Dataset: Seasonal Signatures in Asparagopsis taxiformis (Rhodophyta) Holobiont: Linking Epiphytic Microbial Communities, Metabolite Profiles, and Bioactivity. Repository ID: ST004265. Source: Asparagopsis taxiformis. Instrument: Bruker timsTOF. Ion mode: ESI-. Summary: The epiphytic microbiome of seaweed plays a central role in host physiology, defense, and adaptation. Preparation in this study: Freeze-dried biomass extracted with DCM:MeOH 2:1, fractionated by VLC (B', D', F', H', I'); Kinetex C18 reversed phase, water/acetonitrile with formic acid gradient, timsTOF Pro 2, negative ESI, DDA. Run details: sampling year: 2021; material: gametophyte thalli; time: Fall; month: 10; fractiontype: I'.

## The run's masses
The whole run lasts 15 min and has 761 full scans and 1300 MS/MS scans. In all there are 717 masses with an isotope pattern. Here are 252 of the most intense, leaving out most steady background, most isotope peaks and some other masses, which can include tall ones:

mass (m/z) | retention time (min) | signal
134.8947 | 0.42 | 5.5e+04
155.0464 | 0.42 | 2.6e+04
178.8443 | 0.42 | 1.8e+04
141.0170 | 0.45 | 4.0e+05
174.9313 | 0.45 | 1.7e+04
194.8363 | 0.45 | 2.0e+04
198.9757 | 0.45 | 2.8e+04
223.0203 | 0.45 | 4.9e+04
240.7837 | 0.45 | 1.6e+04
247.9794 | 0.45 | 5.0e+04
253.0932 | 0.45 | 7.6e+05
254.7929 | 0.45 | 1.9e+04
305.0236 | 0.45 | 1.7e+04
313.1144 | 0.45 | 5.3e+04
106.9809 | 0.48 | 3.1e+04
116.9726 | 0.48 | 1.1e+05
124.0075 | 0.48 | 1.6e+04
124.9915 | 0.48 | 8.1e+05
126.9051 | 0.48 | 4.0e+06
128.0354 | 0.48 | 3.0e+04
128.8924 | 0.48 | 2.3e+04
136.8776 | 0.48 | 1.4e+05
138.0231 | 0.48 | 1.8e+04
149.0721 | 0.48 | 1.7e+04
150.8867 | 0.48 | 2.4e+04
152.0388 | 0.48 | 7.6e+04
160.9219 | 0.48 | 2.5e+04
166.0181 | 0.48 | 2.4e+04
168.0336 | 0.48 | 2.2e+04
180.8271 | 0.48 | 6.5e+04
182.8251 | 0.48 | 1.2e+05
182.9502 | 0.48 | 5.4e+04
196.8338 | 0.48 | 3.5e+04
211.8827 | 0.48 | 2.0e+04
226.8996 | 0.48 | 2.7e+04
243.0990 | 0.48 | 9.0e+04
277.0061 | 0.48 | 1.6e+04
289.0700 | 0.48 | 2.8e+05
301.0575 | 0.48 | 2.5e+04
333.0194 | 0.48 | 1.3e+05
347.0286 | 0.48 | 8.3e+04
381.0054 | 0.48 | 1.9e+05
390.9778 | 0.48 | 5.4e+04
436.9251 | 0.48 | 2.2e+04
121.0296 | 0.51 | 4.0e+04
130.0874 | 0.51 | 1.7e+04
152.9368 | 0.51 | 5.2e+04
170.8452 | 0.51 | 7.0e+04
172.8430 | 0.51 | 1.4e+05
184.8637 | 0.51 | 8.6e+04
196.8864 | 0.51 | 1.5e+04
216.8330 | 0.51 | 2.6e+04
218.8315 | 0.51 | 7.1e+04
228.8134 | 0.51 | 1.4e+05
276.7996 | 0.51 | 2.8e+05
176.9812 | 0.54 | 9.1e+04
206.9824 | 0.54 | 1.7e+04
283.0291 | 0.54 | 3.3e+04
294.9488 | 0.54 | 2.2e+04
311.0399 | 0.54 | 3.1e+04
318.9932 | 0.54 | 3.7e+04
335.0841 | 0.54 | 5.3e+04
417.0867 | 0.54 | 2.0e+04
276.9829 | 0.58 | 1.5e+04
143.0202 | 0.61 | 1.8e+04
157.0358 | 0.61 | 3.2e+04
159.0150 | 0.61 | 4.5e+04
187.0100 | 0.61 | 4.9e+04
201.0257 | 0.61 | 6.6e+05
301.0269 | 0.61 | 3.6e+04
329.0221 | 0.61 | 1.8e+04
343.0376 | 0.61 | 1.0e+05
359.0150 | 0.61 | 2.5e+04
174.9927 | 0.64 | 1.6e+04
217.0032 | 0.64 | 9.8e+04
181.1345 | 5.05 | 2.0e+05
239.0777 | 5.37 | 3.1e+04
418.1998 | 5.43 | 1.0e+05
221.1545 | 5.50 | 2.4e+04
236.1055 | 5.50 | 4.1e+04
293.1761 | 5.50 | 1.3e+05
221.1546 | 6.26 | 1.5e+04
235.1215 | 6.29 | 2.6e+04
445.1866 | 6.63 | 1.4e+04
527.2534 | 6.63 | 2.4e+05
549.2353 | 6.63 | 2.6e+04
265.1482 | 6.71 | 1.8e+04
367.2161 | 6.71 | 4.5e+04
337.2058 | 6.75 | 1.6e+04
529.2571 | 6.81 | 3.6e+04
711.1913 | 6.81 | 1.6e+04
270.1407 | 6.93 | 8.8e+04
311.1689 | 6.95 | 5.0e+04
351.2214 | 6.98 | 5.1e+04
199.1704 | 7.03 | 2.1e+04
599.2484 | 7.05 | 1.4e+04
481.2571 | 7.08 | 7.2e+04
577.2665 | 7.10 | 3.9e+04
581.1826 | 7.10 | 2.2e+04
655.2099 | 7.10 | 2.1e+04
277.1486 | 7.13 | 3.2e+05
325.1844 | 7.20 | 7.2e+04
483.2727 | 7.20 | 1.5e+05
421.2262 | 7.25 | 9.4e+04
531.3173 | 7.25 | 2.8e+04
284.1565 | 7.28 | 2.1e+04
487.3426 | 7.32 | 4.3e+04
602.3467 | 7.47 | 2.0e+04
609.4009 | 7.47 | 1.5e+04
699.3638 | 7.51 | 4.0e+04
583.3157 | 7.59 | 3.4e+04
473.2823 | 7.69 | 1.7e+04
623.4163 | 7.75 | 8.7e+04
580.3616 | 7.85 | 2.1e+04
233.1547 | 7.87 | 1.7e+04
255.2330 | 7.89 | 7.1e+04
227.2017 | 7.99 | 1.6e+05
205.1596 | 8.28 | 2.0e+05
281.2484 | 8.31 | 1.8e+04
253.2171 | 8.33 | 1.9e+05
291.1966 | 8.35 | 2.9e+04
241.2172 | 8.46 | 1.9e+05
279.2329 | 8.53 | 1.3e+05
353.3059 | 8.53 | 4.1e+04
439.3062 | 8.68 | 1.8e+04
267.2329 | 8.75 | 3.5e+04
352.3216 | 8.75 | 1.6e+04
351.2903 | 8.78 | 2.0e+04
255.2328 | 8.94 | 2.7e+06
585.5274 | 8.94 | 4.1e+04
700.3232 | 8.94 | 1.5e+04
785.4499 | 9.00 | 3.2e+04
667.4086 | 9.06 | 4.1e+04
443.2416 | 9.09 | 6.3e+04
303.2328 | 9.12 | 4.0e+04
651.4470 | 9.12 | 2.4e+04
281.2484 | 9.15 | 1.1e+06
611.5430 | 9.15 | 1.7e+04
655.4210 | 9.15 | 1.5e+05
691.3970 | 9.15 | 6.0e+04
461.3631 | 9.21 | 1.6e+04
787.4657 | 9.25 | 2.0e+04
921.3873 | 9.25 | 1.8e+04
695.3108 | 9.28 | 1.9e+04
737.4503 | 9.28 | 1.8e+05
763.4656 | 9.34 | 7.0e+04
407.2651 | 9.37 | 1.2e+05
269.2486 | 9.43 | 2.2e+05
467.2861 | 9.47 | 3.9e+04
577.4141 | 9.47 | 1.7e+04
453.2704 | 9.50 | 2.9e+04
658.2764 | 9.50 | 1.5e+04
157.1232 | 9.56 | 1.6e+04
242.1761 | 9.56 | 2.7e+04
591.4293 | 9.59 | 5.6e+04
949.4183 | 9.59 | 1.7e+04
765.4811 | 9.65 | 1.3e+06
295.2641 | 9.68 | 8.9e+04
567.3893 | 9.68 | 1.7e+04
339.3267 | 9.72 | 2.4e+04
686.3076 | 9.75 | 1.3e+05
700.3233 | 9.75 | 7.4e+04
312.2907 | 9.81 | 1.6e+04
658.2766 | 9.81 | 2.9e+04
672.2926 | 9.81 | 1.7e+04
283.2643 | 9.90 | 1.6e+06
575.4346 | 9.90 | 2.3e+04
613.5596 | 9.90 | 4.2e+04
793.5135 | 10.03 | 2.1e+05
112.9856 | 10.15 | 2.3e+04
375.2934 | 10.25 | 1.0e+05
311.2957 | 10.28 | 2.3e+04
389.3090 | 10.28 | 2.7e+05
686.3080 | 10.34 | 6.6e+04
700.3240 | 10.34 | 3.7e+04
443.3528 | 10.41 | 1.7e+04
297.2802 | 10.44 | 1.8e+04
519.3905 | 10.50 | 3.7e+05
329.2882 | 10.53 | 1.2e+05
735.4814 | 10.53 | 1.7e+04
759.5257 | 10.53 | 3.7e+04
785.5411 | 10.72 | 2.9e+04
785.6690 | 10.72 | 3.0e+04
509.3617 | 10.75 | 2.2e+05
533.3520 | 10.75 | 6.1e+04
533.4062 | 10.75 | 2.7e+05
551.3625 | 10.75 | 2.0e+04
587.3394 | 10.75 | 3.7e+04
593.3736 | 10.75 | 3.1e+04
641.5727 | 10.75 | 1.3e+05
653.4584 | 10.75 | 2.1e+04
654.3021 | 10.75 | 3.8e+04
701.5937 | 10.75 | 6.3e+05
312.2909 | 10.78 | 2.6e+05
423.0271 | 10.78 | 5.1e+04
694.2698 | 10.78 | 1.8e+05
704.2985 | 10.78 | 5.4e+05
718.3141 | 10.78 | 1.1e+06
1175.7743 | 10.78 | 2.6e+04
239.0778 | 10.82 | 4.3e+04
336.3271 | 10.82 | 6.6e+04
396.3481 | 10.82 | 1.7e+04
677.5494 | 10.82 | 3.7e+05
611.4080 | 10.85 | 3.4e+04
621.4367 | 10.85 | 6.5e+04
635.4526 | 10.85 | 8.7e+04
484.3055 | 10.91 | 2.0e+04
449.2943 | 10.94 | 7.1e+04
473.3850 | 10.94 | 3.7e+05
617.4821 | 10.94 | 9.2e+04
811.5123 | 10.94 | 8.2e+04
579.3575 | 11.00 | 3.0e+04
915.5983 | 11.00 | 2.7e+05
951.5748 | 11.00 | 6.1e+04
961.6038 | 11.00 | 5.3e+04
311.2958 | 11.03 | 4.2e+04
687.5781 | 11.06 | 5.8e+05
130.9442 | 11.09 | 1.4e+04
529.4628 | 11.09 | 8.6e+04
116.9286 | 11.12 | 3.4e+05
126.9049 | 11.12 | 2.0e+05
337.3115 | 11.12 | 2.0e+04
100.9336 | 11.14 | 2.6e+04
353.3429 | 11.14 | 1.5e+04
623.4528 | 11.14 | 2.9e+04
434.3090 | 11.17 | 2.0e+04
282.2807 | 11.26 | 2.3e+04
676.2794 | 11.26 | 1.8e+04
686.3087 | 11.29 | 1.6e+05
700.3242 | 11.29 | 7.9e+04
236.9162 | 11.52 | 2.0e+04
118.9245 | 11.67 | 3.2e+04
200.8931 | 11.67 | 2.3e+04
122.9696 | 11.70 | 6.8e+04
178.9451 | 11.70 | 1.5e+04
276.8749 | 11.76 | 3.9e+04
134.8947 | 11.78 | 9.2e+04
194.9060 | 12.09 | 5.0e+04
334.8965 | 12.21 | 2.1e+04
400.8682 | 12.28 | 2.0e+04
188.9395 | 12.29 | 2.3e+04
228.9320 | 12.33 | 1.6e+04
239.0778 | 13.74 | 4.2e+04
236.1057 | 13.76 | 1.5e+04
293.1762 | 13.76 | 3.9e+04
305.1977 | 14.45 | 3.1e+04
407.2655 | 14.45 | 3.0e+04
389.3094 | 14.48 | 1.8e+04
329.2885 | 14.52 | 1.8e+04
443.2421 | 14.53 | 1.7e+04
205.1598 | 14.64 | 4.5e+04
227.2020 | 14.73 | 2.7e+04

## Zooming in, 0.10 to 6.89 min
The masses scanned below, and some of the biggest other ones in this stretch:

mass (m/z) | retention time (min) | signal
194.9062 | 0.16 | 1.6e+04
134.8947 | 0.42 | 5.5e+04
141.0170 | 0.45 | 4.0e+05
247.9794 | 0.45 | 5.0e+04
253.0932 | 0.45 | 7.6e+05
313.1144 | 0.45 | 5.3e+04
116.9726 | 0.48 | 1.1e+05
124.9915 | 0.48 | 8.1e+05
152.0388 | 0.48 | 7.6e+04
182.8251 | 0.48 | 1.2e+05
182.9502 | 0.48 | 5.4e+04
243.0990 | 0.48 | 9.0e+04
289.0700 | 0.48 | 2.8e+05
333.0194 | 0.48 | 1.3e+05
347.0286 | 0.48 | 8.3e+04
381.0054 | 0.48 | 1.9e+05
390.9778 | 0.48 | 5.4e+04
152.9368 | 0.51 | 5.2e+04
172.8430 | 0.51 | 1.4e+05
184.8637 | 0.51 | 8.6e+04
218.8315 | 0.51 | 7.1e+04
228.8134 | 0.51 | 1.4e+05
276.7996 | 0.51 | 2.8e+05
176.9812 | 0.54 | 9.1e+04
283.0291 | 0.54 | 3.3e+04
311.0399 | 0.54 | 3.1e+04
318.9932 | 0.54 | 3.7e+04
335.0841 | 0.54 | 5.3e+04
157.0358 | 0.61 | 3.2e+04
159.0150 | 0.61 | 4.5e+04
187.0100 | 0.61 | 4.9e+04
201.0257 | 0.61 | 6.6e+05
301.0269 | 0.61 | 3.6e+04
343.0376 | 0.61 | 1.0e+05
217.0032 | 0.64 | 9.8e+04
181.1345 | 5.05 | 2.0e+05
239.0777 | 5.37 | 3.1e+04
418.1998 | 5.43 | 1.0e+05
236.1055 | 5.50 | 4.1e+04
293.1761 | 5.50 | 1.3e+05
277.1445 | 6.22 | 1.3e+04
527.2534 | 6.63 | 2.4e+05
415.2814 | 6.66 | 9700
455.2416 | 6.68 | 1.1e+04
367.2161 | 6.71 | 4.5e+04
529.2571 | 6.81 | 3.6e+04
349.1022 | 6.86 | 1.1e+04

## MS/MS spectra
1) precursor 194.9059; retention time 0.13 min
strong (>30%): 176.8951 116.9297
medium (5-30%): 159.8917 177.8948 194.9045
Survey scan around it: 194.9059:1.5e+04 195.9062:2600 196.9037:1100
Reads as inorganic or metal-containing ion.

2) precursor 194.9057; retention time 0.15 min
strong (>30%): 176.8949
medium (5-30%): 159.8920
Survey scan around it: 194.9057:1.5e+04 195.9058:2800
Reads as inorganic or metal-containing ion. This scan alone may not settle the call.

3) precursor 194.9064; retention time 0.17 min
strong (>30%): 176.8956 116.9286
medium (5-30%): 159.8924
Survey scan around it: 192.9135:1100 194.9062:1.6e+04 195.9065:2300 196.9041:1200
Reads as inorganic or metal-containing ion.

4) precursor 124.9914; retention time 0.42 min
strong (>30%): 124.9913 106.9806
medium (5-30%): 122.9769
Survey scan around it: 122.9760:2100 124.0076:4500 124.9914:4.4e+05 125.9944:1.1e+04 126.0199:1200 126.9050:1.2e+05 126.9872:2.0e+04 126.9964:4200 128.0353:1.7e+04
C2H5O4S-; most likely C2H6O4S as [M-H]-. No structure assigned.
Ranked candidates for C2H6O4S [M-H]-: 50% Isethionic acid, O=S(=O)(O)CCO | 5% 1-hydroxyethane-1-sulfonic acid, CC(O)S(=O)(=O)O | 45% other
Peak assignments: 124.9913: C2H5O4S- (precursor) | 106.9806: C2H3O3S- loss of H2O

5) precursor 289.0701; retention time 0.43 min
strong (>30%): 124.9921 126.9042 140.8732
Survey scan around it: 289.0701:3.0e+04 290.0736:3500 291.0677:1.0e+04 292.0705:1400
Ion formula C9H18ClO8-; adduct and structure open. Another ion of the same compound would help confirm this. Some main peaks are unassigned, so the spectrum may be mixed.

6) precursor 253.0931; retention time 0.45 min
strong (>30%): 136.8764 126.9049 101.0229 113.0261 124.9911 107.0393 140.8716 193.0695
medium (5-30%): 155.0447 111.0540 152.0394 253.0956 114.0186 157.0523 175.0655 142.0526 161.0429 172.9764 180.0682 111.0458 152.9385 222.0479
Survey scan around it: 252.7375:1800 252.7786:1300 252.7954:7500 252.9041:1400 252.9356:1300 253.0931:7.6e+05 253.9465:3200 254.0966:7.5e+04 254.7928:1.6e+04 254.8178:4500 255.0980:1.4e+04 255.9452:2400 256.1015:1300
Ion formula C9H17O8-; adduct and structure open. Some main peaks are unassigned, so the spectrum may be mixed.

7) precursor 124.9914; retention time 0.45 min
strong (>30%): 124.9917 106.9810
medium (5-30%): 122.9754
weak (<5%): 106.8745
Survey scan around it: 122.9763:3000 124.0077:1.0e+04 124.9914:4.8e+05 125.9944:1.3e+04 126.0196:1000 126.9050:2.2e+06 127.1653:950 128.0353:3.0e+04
C2H5O4S-; most likely C2H6O4S as [M-H]-. No structure assigned.
Ranked candidates for C2H6O4S [M-H]-: 50% Isethionic acid, O=S(=O)(O)CCO | 5% 1-hydroxyethane-1-sulfonic acid, CC(O)S(=O)(=O)O | 45% other
Peak assignments: 124.9917: C2H5O4S- (precursor) | 106.9810: C2H3O3S- loss of H2O

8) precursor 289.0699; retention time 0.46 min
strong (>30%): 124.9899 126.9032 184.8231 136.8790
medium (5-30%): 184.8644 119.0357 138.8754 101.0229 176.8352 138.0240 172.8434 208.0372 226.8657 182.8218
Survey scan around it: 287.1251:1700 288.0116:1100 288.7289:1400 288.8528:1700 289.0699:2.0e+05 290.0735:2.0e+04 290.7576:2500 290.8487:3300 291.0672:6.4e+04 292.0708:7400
Ion formula C9H18ClO8-; adduct and structure open. Another ion of the same compound would help confirm this. Some main peaks are unassigned, so the spectrum may be mixed.

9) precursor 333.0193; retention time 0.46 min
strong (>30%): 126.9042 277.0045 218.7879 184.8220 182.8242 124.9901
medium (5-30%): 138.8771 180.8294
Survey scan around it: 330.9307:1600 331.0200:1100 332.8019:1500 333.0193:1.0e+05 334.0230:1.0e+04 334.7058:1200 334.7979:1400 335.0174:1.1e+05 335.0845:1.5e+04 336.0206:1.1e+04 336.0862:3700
Ion formula probably C9H18BrO8-. This scan alone may not settle the call. Some main peaks are unassigned, so the spectrum may be mixed.

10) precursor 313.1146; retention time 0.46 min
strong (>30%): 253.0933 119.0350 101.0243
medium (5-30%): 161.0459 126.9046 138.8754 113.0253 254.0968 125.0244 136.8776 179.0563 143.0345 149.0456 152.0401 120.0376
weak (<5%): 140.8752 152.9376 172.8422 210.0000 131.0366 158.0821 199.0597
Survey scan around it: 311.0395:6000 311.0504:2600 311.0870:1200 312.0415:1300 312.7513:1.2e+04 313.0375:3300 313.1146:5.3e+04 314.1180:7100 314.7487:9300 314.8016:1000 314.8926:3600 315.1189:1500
C11H21O10-; most likely C9H18O8 as [M+CH3COO]-. No structure assigned.
Ranked candidates for C9H18O8 [M+CH3COO]-: 19% 3-(2,3-dihydroxypropoxy)-6-(hydroxymethyl)oxane-2,4,5-triol, OCC(O)COC1C(O)OC(CO)C(O)C1O | 12% OCC(O)COC1OC(CO)C(O)C(O)C1O | 9% 2-(alpha-galactosyl)glycerol, OCC(CO)OC1OC(CO)C(O)C(O)C1O | 3% 6-(2,3-dihydroxypropoxymethyl)oxane-2,3,4,5-tetrol, OCC(O)COCC1OC(O)C(O)C(O)C1O | 57% other
Peak assignments: 253.0933: C9H17O8- loss of C2H4O2 | 179.0563: C6H11O6- loss of C5H10O4 | 161.0459: C6H9O5- loss of C5H12O5 | 149.0456: C5H9O5- loss of C6H12O5 | 143.0345: C6H7O4- | 125.0244: C6H5O3- | 119.0350: C4H7O4- loss of C7H14O6 | 113.0253: C5H5O3- | 101.0243: C4H5O3-

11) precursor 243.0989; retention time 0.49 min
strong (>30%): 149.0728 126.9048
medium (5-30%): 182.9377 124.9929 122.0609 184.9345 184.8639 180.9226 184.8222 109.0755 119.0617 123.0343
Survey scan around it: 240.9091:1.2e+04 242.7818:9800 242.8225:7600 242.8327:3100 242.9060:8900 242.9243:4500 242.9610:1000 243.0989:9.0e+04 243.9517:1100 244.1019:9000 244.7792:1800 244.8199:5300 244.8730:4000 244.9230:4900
Formula: undetermined. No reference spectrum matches.

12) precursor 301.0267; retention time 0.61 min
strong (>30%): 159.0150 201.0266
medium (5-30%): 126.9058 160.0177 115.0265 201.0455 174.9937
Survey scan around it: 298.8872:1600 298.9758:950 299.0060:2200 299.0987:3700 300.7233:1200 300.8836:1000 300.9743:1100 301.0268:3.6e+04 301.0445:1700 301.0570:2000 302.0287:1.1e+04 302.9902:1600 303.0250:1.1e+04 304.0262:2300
Tentative formulas, best first: C12H8F3N2O2S- 0.11. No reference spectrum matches.

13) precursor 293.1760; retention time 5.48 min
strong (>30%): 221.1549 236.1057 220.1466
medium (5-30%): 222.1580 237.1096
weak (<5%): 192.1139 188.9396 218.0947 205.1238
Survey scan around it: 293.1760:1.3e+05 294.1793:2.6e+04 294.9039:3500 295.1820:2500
Ion formula C17H25O4-; adduct and structure open.
Peak assignments: 236.1057: C13H16O4-• | 221.1549: C14H21O2- loss of C3H4O2 | 220.1466: C14H20O2-•

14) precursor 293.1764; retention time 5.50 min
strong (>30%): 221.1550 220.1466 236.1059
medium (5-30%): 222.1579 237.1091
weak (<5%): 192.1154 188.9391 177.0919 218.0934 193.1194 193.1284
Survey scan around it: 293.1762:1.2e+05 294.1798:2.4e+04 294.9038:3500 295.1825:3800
Ion formula C17H25O4-; adduct and structure open.
Peak assignments: 236.1059: C13H16O4-• | 221.1550: C14H21O2- loss of C3H4O2 | 220.1466: C14H20O2-•

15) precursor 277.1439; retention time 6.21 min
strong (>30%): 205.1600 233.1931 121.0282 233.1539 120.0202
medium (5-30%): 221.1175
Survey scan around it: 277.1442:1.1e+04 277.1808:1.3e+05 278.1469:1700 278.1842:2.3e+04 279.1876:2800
C16H21O4-; most likely C16H22O4 as [M-H]-. No structure assigned. Likely class: Benzene and substituted derivatives.
Peak assignments: 233.1539: C15H21O2- loss of CO2 | 221.1175: C13H17O3- loss of C3H4O | 205.1600: C14H21O- loss of C2O3

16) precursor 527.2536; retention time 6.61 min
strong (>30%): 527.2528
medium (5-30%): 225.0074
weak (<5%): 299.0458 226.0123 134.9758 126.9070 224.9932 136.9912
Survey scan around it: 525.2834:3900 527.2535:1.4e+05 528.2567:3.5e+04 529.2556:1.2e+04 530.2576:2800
[M-H]- of SQMG 14:0, C23H44O11S.
Peak assignments: 527.2528: C23H43O11S- (precursor) | 225.0074: C6H9O7S- | 136.9912: C3H5O4S- | 134.9758: C3H3O4S-

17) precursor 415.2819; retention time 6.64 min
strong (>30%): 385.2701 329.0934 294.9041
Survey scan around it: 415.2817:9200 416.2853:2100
Ion formula probably C21H39N2O6-. Some main peaks are unassigned, so the spectrum may be mixed.

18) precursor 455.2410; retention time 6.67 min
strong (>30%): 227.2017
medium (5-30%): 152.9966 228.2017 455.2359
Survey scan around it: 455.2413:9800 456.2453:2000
A weak lead: LPG 14:0, C20H41O9P, [M-H]-.
Peak assignments: 227.2017: C14H27O2- | 152.9966: C3H6O5P-

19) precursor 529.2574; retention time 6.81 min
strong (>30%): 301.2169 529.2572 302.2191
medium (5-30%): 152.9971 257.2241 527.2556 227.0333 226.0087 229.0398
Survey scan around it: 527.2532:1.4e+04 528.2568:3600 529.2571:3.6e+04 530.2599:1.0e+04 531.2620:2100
Lipid: LPG 20:5 (C26H43O9P, [M-H]-).
Peak assignments: 301.2169: C20H29O2- | 227.0333: C6H12O7P-

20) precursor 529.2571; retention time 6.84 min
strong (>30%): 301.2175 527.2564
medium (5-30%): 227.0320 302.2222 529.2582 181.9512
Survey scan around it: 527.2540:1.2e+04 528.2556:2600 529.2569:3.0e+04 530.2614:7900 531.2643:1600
Ion formula C26H42O9P-; adduct and structure open. Likely class: Glycerophospholipids.
Peak assignments: 301.2175: C20H29O2- | 227.0320: C6H12O7P-

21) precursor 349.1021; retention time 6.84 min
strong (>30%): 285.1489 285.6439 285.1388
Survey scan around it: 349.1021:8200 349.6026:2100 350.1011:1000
Reads as multiply charged ion. Another ion of the same compound would help confirm this.

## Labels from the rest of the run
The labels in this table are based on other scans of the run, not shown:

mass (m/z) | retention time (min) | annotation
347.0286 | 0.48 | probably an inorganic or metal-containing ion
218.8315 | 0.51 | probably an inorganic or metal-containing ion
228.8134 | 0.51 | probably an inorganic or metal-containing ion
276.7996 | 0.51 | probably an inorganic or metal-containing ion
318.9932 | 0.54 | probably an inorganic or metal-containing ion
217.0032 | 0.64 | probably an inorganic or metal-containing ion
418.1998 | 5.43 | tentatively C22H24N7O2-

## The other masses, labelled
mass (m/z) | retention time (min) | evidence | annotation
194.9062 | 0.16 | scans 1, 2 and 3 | probably an inorganic or metal-containing ion
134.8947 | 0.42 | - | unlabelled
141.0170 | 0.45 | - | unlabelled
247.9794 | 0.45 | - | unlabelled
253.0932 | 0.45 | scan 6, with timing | probably [M-H]- of the molecule that gives 313.1144 (C9H18O8)
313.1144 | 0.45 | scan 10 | probably C9H18O8 [M+CH3COO]-
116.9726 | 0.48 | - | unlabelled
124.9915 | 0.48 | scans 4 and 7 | probably C2H6O4S [M-H]-
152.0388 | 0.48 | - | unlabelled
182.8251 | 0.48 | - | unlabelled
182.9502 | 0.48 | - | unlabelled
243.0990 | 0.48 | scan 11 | unlabelled
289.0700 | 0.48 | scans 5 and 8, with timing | probably [M+Cl]- of the molecule that gives 313.1144 (C9H18O8)
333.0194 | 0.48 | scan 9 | tentatively C9H18BrO8- (the spectrum may be mixed)
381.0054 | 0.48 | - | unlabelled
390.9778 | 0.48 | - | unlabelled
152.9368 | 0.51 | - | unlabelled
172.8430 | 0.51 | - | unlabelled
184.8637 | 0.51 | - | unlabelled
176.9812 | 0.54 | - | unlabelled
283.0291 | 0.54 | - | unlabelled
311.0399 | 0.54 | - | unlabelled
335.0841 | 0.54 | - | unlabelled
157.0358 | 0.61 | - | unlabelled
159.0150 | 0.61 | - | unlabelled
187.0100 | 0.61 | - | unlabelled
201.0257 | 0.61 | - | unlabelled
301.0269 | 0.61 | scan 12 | unlabelled
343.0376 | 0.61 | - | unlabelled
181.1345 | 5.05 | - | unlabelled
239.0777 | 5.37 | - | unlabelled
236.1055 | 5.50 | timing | probably an in-source fragment of the molecule that gives 293.1761 (C17H25O4-)
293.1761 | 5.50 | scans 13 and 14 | C17H25O4-
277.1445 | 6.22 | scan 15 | probably C16H22O4 [M-H]-
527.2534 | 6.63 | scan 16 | SQMG 14:0, C23H44O11S [M-H]-
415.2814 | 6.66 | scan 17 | tentatively C21H39N2O6- (the spectrum may be mixed)
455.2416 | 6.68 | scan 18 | tentatively LPG 14:0, C20H41O9P [M-H]-
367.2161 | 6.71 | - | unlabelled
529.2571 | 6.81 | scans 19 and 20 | LPG 20:5, C26H43O9P [M-H]-
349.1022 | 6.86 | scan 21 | probably a multiply charged ion

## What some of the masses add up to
- At 0.45 min, 3 masses probably come from one molecule, C9H18O8: 313.1144 [M+CH3COO]-, 253.0932 [M-H]- and 289.0700 [M+Cl]-.